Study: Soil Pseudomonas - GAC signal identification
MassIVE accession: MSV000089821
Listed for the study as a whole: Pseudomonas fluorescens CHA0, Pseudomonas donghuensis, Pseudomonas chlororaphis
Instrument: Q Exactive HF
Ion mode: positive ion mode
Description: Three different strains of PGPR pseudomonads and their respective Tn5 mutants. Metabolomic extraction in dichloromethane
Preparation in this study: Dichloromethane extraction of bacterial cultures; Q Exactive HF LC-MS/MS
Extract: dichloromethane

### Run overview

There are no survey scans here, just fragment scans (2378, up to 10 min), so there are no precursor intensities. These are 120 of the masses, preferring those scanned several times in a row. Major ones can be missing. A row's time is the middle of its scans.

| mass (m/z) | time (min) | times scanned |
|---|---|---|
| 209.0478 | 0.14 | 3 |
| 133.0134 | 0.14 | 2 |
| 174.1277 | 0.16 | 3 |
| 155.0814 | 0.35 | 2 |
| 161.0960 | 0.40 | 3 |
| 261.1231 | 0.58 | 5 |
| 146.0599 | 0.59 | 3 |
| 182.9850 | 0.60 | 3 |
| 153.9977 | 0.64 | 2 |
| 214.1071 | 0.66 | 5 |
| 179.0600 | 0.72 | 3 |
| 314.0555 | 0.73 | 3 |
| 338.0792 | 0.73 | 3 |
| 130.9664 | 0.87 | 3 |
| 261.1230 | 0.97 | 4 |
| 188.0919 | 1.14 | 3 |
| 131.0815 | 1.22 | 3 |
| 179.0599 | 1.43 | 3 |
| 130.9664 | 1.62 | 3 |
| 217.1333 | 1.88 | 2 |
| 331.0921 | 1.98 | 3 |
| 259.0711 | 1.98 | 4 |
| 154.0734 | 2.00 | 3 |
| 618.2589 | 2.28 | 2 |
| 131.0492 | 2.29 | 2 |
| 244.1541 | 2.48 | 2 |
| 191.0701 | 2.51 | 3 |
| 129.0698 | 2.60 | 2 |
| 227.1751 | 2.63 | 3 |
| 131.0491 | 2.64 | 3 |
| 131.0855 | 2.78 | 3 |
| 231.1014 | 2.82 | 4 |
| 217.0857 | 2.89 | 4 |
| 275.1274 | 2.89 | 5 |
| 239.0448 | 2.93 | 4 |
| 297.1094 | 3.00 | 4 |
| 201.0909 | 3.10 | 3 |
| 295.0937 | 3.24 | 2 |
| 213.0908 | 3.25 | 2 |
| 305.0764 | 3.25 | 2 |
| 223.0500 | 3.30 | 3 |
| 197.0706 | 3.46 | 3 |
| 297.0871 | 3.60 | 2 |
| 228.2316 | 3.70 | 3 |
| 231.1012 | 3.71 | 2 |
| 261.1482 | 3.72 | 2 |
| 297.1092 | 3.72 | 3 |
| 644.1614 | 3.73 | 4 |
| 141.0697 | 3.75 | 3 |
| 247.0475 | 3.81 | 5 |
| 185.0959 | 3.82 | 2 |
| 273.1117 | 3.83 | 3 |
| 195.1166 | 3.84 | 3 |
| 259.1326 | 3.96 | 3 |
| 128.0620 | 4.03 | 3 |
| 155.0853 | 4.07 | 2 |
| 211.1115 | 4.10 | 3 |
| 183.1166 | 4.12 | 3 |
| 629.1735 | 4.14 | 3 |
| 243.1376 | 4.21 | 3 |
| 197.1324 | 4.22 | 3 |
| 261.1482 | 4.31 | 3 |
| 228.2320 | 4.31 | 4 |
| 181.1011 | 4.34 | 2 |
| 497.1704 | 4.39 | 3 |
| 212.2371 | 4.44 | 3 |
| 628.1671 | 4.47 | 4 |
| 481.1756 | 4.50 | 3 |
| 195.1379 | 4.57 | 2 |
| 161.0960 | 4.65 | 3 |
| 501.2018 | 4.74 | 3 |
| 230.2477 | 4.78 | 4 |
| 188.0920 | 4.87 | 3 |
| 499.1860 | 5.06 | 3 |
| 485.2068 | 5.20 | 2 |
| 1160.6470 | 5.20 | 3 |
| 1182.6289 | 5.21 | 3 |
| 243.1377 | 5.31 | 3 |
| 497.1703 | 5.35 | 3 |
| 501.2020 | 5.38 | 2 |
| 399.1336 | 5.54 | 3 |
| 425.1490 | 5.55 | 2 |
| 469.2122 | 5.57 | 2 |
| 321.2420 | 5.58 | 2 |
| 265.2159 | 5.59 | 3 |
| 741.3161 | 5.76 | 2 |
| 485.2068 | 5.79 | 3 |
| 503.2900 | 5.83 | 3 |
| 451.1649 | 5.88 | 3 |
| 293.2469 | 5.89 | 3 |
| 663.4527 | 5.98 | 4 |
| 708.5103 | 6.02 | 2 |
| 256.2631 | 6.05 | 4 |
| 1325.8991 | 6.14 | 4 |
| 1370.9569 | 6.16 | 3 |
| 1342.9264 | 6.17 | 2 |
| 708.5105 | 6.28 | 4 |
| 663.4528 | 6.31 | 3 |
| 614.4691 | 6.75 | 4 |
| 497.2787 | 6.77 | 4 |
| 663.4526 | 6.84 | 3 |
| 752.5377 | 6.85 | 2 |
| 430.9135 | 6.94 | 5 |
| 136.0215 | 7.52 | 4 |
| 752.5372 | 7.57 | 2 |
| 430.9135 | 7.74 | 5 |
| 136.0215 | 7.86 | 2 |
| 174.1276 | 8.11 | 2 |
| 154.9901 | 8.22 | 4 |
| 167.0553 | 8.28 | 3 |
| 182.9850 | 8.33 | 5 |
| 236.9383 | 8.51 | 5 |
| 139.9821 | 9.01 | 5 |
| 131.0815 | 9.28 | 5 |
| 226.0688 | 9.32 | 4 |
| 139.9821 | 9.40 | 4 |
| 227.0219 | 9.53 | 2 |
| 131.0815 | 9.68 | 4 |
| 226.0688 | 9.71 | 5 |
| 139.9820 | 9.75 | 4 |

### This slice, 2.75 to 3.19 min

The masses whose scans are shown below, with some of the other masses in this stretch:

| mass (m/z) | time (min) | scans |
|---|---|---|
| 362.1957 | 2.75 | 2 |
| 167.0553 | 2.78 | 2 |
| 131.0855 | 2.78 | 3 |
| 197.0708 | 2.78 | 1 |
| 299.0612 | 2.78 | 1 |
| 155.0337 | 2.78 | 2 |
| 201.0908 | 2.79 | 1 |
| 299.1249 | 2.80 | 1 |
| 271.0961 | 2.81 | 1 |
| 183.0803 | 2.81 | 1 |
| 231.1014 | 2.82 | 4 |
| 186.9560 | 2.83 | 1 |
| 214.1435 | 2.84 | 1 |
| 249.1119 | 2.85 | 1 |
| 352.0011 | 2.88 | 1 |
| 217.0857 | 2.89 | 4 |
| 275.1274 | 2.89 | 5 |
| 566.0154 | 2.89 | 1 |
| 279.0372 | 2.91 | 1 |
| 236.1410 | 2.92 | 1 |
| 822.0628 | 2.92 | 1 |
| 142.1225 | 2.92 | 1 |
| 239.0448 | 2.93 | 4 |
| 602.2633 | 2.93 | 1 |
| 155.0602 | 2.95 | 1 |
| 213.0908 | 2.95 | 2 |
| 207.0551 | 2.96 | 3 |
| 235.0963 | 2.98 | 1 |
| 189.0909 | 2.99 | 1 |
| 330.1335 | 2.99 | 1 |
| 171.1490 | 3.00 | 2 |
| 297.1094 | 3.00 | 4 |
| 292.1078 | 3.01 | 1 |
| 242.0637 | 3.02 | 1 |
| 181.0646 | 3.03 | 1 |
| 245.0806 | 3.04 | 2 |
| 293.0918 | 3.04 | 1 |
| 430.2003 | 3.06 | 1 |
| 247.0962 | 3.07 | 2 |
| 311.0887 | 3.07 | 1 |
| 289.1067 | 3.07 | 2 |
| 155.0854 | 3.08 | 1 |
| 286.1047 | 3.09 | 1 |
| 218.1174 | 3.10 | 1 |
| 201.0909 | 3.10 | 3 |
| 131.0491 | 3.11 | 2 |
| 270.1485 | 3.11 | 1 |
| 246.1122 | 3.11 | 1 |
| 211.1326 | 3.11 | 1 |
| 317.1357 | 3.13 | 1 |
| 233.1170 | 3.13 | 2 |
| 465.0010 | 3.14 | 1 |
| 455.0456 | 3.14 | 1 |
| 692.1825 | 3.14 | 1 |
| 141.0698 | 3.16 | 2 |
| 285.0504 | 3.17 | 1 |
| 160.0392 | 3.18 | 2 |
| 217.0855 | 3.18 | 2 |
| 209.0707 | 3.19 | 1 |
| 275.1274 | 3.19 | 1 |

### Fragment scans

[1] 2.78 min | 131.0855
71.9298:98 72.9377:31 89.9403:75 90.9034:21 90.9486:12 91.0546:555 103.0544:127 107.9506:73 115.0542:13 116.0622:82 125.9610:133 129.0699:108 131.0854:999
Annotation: Composition C10H11+; not identified further.
Fragment ions:
  91.0546 C7H7+ (C3H4 lost)
  103.0544 C8H7+ (C2H4 lost)
  116.0622 C9H8+•
  131.0854 C10H11+ (precursor)

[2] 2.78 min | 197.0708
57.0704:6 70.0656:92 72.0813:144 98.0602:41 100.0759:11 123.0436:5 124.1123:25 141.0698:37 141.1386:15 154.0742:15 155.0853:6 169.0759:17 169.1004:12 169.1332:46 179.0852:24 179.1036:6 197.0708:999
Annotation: Precursor loses CO to 169.0759. Low-mass fragments fit 141.0698 C11H9+, 100.0759 C5H10NO+, 72.0813 C4H10N+, 70.0656 C4H8N+. Commonly read as 70.0656 (proline immonium), though other structures fit. No confident formula. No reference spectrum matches.

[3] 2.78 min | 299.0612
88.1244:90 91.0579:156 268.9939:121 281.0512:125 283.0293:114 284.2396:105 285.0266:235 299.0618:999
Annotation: Reads as metal adduct ion.

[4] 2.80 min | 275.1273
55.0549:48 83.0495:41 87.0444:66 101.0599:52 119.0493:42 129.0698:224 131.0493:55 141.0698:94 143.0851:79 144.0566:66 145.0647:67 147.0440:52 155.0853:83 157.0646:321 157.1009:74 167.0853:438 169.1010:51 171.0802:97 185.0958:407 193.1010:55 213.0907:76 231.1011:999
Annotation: Composition C16H19O4+; not identified further.
Fragment ions:
  55.0549 C4H7+
  83.0495 C5H7O+ (C11H12O3 lost)
  87.0444 C4H7O2+ (C12H12O2 lost)
  101.0599 C5H9O2+ (C11H10O2 lost)
  119.0493 C8H7O+ (C8H12O3 lost)
  129.0698 C10H9+ (C6H10O4 lost)
  131.0493 C9H7O+ (C7H12O3 lost)
  141.0698 C11H9+ (C5H10O4 lost)
  143.0851 C11H11+ (C5H8O4 lost)
  145.0647 C10H9O+ (C6H10O3 lost)
  147.0440 C9H7O2+ (C7H12O2 lost)
  155.0853 C12H11+ (C4H8O4 lost)
  157.0646 C11H9O+ (C5H10O3 lost)
  157.1009 C12H13+ (C4H6O4 lost)
  167.0853 C13H11+ (C3H8O4 lost)
  169.1010 C13H13+ (C3H6O4 lost)
  171.0802 C12H11O+ (C4H8O3 lost)
  185.0958 C13H13O+ (C3H6O3 lost)
  193.1010 C15H13+
  213.0907 C14H13O2+ (C2H6O2 lost)
  231.1011 C14H15O3+ (C2H4O lost)

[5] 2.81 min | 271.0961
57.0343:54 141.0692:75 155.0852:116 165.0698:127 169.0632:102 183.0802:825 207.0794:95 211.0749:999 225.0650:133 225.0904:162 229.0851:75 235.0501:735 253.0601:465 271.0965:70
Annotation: Composition C16H15O4+; not identified further.
Fragment ions:
  57.0343 C3H5O+
  141.0692 C11H9+ (C5H6O4 lost)
  155.0852 C12H11+ (C4H4O4 lost)
  165.0698 C13H9+ (C3H6O4 lost)
  183.0802 C13H11O+ (C3H4O3 lost)
  211.0749 C14H11O2+ (C2H4O2 lost)
  225.0904 C15H13O2+ (CH2O2 lost)
  271.0965 C16H15O4+ (precursor)

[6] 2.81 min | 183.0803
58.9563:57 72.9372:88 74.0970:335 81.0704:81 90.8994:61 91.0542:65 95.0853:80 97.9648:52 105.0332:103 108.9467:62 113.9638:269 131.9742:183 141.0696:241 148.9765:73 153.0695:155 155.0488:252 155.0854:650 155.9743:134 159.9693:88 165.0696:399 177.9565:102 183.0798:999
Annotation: Likely formula C13H10O ([M+H]+, ion C13H11O+).
Fragment ions:
  91.0542 C7H7+ (C6H4O lost)
  105.0332 C7H5O+ (C6H6 lost)
  141.0696 C11H9+ (C2H2O lost)
  153.0695 C12H9+ (CH2O lost)
  155.0488 C11H7O+ (C2H4 lost)
  155.0854 C12H11+ (CO lost)
  165.0696 C13H9+ (H2O lost)
  183.0798 C13H11O+ (precursor)

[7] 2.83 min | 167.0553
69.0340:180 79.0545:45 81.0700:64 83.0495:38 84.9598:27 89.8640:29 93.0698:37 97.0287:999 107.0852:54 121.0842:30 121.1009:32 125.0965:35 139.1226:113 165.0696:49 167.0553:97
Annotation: Candidate ion formulas, none certain: C5H11O6+ 0.29. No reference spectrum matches.

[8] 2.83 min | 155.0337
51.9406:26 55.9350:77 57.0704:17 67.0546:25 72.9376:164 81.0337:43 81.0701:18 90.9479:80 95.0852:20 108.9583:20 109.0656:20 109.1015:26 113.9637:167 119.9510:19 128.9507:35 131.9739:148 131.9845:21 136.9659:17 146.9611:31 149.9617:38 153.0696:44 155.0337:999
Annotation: Likely formula C7H6O4 ([M+H]+, ion C7H7O4+).

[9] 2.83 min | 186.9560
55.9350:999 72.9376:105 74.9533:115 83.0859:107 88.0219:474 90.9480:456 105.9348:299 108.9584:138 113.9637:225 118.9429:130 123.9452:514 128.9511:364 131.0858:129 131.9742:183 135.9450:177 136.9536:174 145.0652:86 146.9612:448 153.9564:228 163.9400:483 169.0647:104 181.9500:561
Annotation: Reads as inorganic or metal-containing ion.

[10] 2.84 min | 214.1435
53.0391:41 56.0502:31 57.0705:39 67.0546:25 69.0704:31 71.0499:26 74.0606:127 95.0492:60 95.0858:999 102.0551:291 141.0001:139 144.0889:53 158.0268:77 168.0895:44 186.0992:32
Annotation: Likely formula C11H19NO3 ([M+H]+, ion C11H20NO3+). Class: Carboxylic acids and derivatives.
Fragment ions:
  53.0391 C4H5+ (C7H15NO3 lost)
  74.0606 C3H8NO+ (C8H12O2 lost)
  95.0492 C6H7O+ (C5H13NO2 lost)
  95.0858 C7H11+ (C4H9NO3 lost)
  102.0551 C4H8NO2+ (C7H12O lost)
Chance of each structure for C11H19NO3 [M+H]+:
  C7-HSL, CCCCCCC(=O)NC1CCOC1=O (0.08)
  5-methyl-N-[(3S)-2-oxooxolan-3-yl]hexanamide, CC(C)CCCC(=O)NC1CCOC1=O (0.06)
  CCC(C)CCC(=O)NC1CCOC1=O (in silico) (0.05)
  none of these (0.81)

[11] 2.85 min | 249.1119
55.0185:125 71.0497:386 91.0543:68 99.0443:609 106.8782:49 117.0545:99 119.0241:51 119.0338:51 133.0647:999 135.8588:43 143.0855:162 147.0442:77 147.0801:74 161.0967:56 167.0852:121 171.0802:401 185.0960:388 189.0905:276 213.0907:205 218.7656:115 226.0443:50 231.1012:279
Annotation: Composition C14H17O4+; not identified further.
Fragment ions:
  55.0185 C3H3O+ (C11H14O3 lost)
  71.0497 C4H7O+ (C10H10O3 lost)
  91.0543 C7H7+ (C7H10O4 lost)
  99.0443 C5H7O2+ (C9H10O2 lost)
  117.0545 C5H9O3+ (C9H8O lost)
  119.0338 C4H7O4+ (C10H10 lost)
  133.0647 C9H9O+ (C5H8O3 lost)
  143.0855 C11H11+ (C3H6O4 lost)
  147.0442 C9H7O2+ (C5H10O2 lost)
  147.0801 C10H11O+ (C4H6O3 lost)
  161.0967 C11H13O+ (C3H4O3 lost)
  167.0852 C13H11+
  171.0802 C12H11O+ (C2H6O3 lost)
  185.0960 C13H13O+ (CH2O2 + H2O lost)
  189.0905 C12H13O2+ (C2H4O2 lost)
  213.0907 C14H13O2+ (2 H2O lost)
  231.1012 C14H15O3+ (H2O lost)

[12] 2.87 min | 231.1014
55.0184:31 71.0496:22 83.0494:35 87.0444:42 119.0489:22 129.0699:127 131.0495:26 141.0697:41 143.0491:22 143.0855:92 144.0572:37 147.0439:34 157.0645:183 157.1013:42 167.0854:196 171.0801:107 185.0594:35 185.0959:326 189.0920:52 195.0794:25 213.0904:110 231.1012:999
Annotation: Composition C14H15O3+; not identified further.
Fragment ions:
  55.0184 C3H3O+ (C11H12O2 lost)
  71.0496 C4H7O+ (C10H8O2 lost)
  83.0494 C5H7O+ (C9H8O2 lost)
  87.0444 C4H7O2+ (C10H8O lost)
  119.0489 C8H7O+ (C6H8O2 lost)
  129.0699 C10H9+ (C4H6O3 lost)
  131.0495 C9H7O+ (C5H8O2 lost)
  141.0697 C11H9+ (C3H6O3 lost)
  143.0491 C10H7O+ (C4H8O2 lost)
  143.0855 C11H11+ (C3H4O3 lost)
  144.0572 C10H8O+•
  147.0439 C9H7O2+ (C5H8O lost)
  157.0645 C11H9O+ (C3H6O2 lost)
  157.1013 C12H13+ (C2H2O3 lost)
  167.0854 C13H11+ (CH2O2 + H2O lost)
  171.0801 C12H11O+ (C2H4O2 lost)
  185.0594 C12H9O2+ (C2H6O lost)
  185.0959 C13H13O+ (CH2O2 lost)
  189.0920 C12H13O2+ (C2H2O lost)
  213.0904 C14H13O2+ (H2O lost)
  231.1012 C14H15O3+ (precursor)

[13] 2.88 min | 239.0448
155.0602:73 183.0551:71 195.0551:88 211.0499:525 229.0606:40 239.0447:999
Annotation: Composition C13H7N2O3+; not identified further.
Fragment ions:
  155.0602 C10H7N2+ (C3O3 lost)
  183.0551 C11H7N2O+ (C2O2 lost)
  195.0551 C12H7N2O+ (CO2 lost)
  211.0499 C12H7N2O2+ (CO lost)
  239.0447 C13H7N2O3+ (precursor)
Chance of each structure for C13H8N2O4 [M+H-H2O]+:
  Phenacein, O=C(O)c1cc(O)cc2nc3c(O)cccc3nc12 (0.07)
  2,9-dihydroxyphenazine-1-carboxylic acid, O=C(O)c1c(O)ccc2nc3cccc(O)c3nc12 (0.05)
  none of these (0.88)

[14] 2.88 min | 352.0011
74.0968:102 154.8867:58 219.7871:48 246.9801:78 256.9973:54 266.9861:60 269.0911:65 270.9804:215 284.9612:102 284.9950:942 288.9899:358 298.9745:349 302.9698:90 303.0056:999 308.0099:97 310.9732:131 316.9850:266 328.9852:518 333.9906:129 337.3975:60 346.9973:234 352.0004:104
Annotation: Precursor loses H2O to 333.9906. Low-mass fragments fit 74.0968 C4H12N+. No confident formula. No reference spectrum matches.

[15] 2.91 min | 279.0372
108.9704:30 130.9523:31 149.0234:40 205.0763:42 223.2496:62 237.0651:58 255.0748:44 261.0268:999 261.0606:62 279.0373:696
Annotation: Precursor loses H2O to 261.0268. Candidate ion formulas, none certain: C8H12N2O7P+ 0.54; C13H8N2NaO4+ 0.29. Top candidate: [M+H]+ of C8H11N2O7P. Assuming C8H12N2O7P+: fragment formulas: 261.0268 C8H10N2O6P+, 149.0234 C8H5O3+. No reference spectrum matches.

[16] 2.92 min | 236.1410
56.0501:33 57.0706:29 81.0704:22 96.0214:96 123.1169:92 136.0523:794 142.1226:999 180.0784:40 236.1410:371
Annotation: Low-mass fragments fit 142.1226 C8H16NO+, 123.1169 C9H15+. No confident formula. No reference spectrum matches.

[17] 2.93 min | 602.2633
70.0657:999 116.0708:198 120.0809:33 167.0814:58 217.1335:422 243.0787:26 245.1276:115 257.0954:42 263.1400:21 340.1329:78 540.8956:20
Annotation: Likely formula C29H39N5O7S ([M+H]+, ion C29H40N5O7S+).
Fragment ions:
  70.0657 C4H8N+
  116.0708 C5H10NO2+
  167.0814 C8H11N2O2+
  217.1335 C13H17N2O+
  245.1276 C12H15N5O+•
  257.0954 C11H17N2O3S+
  340.1329 C15H22N3O4S+
Chance of each structure for C29H39N5O7S [M+H]+:
  CSCCC(NC(=O)C1CCC(=O)N1)C(=O)N1CCCC1C(=O)NC(Cc1ccccc1)C(=O)N1CCCC1C(=O)O (in silico) (0.21)
  none of these (0.79)

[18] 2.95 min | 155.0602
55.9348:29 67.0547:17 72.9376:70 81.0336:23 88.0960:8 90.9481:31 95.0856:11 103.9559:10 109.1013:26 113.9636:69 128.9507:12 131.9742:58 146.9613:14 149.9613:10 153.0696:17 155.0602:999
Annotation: Ion formula probably C10H7N2+. May be an in-source fragment.

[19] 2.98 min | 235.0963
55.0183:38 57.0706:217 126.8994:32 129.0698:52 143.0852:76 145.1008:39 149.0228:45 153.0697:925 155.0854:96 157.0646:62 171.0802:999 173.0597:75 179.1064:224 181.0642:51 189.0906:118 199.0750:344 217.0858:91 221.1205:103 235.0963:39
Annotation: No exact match. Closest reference: Zaluzanin C, 15-hydroxy, C=C1C(=O)OC2C1CCC(=C)C1CC(O)C(CO)C12 ([M+H]+ 265.1434), shifted by -30.0470 (-C2H6). That gives C13H14O4 ([M+H]+). The formula is firmer than the structure.
Fragment ions:
  129.0698 C10H9+ (C3H6O4 lost)
  143.0852 C11H11+ (C2H4O4 lost)
  145.1008 C11H13+ (C2H2O4 lost)
  153.0697 C12H9+
  155.0854 C12H11+ (CH4O4 lost)
  157.0646 C11H9O+ (C2H6O3 lost)
  171.0802 C12H11O+ (CH2O2 + H2O lost)
  173.0597 C11H9O2+ (C2H6O2 lost)
  181.0642 C13H9O+ (3 H2O lost)
  189.0906 C12H13O2+ (CH2O2 lost)
  199.0750 C13H11O2+ (2 H2O lost)
  217.0858 C13H13O3+ (H2O lost)
  235.0963 C13H15O4+ (precursor)

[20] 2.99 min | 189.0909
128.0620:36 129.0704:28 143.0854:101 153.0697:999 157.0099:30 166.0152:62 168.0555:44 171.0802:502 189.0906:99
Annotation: Composition C12H13O2+; not identified further.
Fragment ions:
  143.0854 C11H11+ (CH2O2 lost)
  153.0697 C12H9+ (2 H2O lost)
  171.0802 C12H11O+ (H2O lost)
  189.0906 C12H13O2+ (precursor)
Chance of each structure for C12H12O2 [M+H]+:
  Butylidenephthalide, CCCC=C1OC(=O)c2ccccc21 (0.17)
  spiro[2-benzofuran-3,1'-cyclopentane]-1-one, O=C1OC2(CCCC2)c2ccccc21 (0.06)
  3-(2-Methylpropylidene)-1(3H)-isobenzofuranone, CC(C)C=C1OC(=O)c2ccccc21 (0.05)
  none of these (0.72)

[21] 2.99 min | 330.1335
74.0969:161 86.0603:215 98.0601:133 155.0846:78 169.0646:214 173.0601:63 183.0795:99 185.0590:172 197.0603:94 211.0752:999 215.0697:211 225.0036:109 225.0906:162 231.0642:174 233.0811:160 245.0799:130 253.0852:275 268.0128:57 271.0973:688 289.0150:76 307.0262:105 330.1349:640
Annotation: Ion formula probably C18H20NO5+.
Fragment ions:
  74.0969 C4H12N+
  86.0603 C4H8NO+
  98.0601 C5H8NO+
  169.0646 C12H9O+ (C6H11NO4 lost)
  173.0601 C11H9O2+ (C7H11NO3 lost)
  185.0590 C12H9O2+ (C6H11NO3 lost)
  197.0603 C13H9O2+ (C5H11NO3 lost)
  211.0752 C14H11O2+ (C4H9NO3 lost)
  215.0697 C13H11O3+ (C5H9NO2 lost)
  225.0906 C15H13O2+ (C3H7NO3 lost)
  233.0811 C13H13O4+ (C5H7NO lost)
  271.0973 C16H15O4+ (C2H5NO lost)
  330.1349 C18H20NO5+ (precursor)

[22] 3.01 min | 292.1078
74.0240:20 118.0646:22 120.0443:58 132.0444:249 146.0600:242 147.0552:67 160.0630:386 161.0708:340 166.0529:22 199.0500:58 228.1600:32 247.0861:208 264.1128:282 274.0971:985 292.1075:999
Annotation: Likely formula C17H13N3O2 ([M+H]+, ion C17H14N3O2+).
Fragment ions:
  120.0443 C7H6NO+ (C10H8N2O lost)
  132.0444 C8H6NO+ (C9H8N2O lost)
  146.0600 C9H8NO+ (C8H6N2O lost)
  147.0552 C8H7N2O+ (C9H7NO lost)
  160.0630 C9H8N2O+•
  161.0708 C9H9N2O+ (C8H5NO lost)
  199.0500 C11H7N2O2+ (C6H7N lost)
  247.0861 C16H11N2O+ (CH3NO lost)
  264.1128 C16H14N3O+ (CO lost)
  274.0971 C17H12N3O+ (H2O lost)
  292.1075 C17H14N3O2+ (precursor)
Chance of each structure for C17H13N3O2 [M+H]+:
  O=C1Nc2ccccc2C1Cc1nc2ccccc2c(=O)[nH]1 (in silico) (0.16)
  O=c1c2ccccc2nc2n1C1Nc3ccccc3C1(O)C2 (0.05)
  none of these (0.79)

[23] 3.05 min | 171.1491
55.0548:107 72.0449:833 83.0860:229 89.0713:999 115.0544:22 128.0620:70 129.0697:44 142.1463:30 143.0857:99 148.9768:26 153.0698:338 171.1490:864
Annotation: Likely 3-Cyclohexyl-1,1-dimethylurea, CN(C)C(=O)NC1CCCCC1 (C9H18N2O, [M+H]+).
Fragment ions:
  55.0548 C4H7+ (C5H12N2O lost)
  72.0449 C3H6NO+ (C6H13N lost)
  83.0860 C6H11+ (C3H8N2O lost)
  89.0713 C3H9N2O+ (C6H10 lost)
  171.1490 C9H19N2O+ (precursor)
Chance of each structure for C9H18N2O [M+H]+:
  3-Cyclohexyl-1,1-dimethylurea, CN(C)C(=O)NC1CCCCC1 (0.71)
  none of these (0.29)

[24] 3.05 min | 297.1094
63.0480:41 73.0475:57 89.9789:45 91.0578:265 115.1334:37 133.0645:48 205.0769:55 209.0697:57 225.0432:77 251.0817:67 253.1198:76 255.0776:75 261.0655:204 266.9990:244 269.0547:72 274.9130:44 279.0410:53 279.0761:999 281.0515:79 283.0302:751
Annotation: Composition C16H18NaO4+; not identified further. Another ion of the same compound would help confirm this. Some main peaks are unassigned, so the spectrum may be mixed.

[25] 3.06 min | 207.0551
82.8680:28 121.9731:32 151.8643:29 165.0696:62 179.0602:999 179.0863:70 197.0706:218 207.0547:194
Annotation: Likely phenazine-1-carboxylic acid, O=C(O)c1cccc2nc3ccccc3nc12 (C13H8N2O2, [M+H-H2O]+). A better scan would help confirm this.
Fragment ions:
  179.0602 C12H7N2+ (CO lost)
  207.0547 C13H7N2O+ (precursor)
Chance of each structure for C13H8N2O2 [M+H-H2O]+:
  phenazine-1-carboxylic acid, O=C(O)c1cccc2nc3ccccc3nc12 (0.85)
  none of these (0.15)

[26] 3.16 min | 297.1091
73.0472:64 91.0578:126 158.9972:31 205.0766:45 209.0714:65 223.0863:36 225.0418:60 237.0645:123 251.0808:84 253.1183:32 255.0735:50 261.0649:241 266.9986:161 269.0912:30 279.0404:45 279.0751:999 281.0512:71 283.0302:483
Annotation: Composition C16H18NaO4+; not identified further. Another ion of the same compound would help confirm this. Some main peaks are unassigned, so the spectrum may be mixed.

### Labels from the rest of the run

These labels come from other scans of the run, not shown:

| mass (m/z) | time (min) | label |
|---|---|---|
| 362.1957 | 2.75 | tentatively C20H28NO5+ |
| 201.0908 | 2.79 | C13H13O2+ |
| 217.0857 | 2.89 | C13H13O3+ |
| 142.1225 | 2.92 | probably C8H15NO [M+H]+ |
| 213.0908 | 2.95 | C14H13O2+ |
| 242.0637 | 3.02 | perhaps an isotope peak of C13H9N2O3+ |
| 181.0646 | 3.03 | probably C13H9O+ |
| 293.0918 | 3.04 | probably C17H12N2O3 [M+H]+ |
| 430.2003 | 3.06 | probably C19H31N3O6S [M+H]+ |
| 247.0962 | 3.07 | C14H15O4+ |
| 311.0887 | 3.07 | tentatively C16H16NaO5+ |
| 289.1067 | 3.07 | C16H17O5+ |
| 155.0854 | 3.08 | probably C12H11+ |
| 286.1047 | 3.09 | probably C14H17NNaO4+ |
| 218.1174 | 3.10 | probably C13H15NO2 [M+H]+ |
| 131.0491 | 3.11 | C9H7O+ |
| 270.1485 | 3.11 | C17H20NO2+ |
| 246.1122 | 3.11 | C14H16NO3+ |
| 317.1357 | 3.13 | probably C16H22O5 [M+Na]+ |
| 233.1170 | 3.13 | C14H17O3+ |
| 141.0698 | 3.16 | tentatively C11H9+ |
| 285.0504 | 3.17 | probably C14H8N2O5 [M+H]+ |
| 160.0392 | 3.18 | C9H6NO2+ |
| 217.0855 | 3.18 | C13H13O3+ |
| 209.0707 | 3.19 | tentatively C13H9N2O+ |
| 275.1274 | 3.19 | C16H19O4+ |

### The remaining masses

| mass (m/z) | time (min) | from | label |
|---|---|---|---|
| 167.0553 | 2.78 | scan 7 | not assigned |
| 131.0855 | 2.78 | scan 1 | C10H11+ |
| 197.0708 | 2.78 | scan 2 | not assigned |
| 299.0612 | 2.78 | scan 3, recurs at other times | probably a metal adduct ion (perhaps background, or a peak's tail) |
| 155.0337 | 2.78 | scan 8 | probably C7H6O4 [M+H]+ |
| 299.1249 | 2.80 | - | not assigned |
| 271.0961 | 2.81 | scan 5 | C16H15O4+ |
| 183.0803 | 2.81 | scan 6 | probably C13H10O [M+H]+ |
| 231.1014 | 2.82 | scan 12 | C14H15O3+ |
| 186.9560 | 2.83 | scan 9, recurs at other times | probably an inorganic or metal-containing ion (perhaps background, or a peak's tail) |
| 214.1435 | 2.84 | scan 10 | probably C11H19NO3 [M+H]+ |
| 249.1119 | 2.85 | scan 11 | C14H17O4+ |
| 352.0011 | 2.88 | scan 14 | not assigned |
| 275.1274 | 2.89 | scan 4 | C16H19O4+ |
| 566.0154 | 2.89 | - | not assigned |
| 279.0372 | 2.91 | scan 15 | not assigned |
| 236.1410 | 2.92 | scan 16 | not assigned |
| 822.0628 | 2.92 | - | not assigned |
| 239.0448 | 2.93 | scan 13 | C13H7N2O3+ |
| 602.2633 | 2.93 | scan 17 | probably C29H39N5O7S [M+H]+ |
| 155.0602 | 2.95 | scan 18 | tentatively C10H7N2+ |
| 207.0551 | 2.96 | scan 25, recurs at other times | likely phenazine-1-carboxylic acid, C13H8N2O2 [M+H-H2O]+ (perhaps background, or a peak's tail) |
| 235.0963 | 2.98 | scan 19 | probably C13H14O4 [M+H]+ |
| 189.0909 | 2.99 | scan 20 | C12H13O2+ |
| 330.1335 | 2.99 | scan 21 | tentatively C18H20NO5+ |
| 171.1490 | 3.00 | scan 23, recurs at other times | likely 3-Cyclohexyl-1,1-dimethylurea, C9H18N2O [M+H]+ (perhaps background, or a peak's tail) |
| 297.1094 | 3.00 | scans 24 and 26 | probably C16H18NaO4+ (the spectrum may be mixed) |
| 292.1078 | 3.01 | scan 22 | probably C17H13N3O2 [M+H]+ |
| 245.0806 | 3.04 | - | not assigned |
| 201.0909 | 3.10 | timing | probably [M+H-NH3]+ of the molecule that gives 218.1174 (C13H15NO2) |
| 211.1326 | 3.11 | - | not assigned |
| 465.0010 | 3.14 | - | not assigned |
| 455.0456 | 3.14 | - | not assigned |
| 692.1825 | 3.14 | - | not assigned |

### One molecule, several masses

- At 3.10 min, 2 masses probably come from one molecule, C13H15NO2: 218.1174 [M+H]+ and 201.0909 [M+H-NH3]+.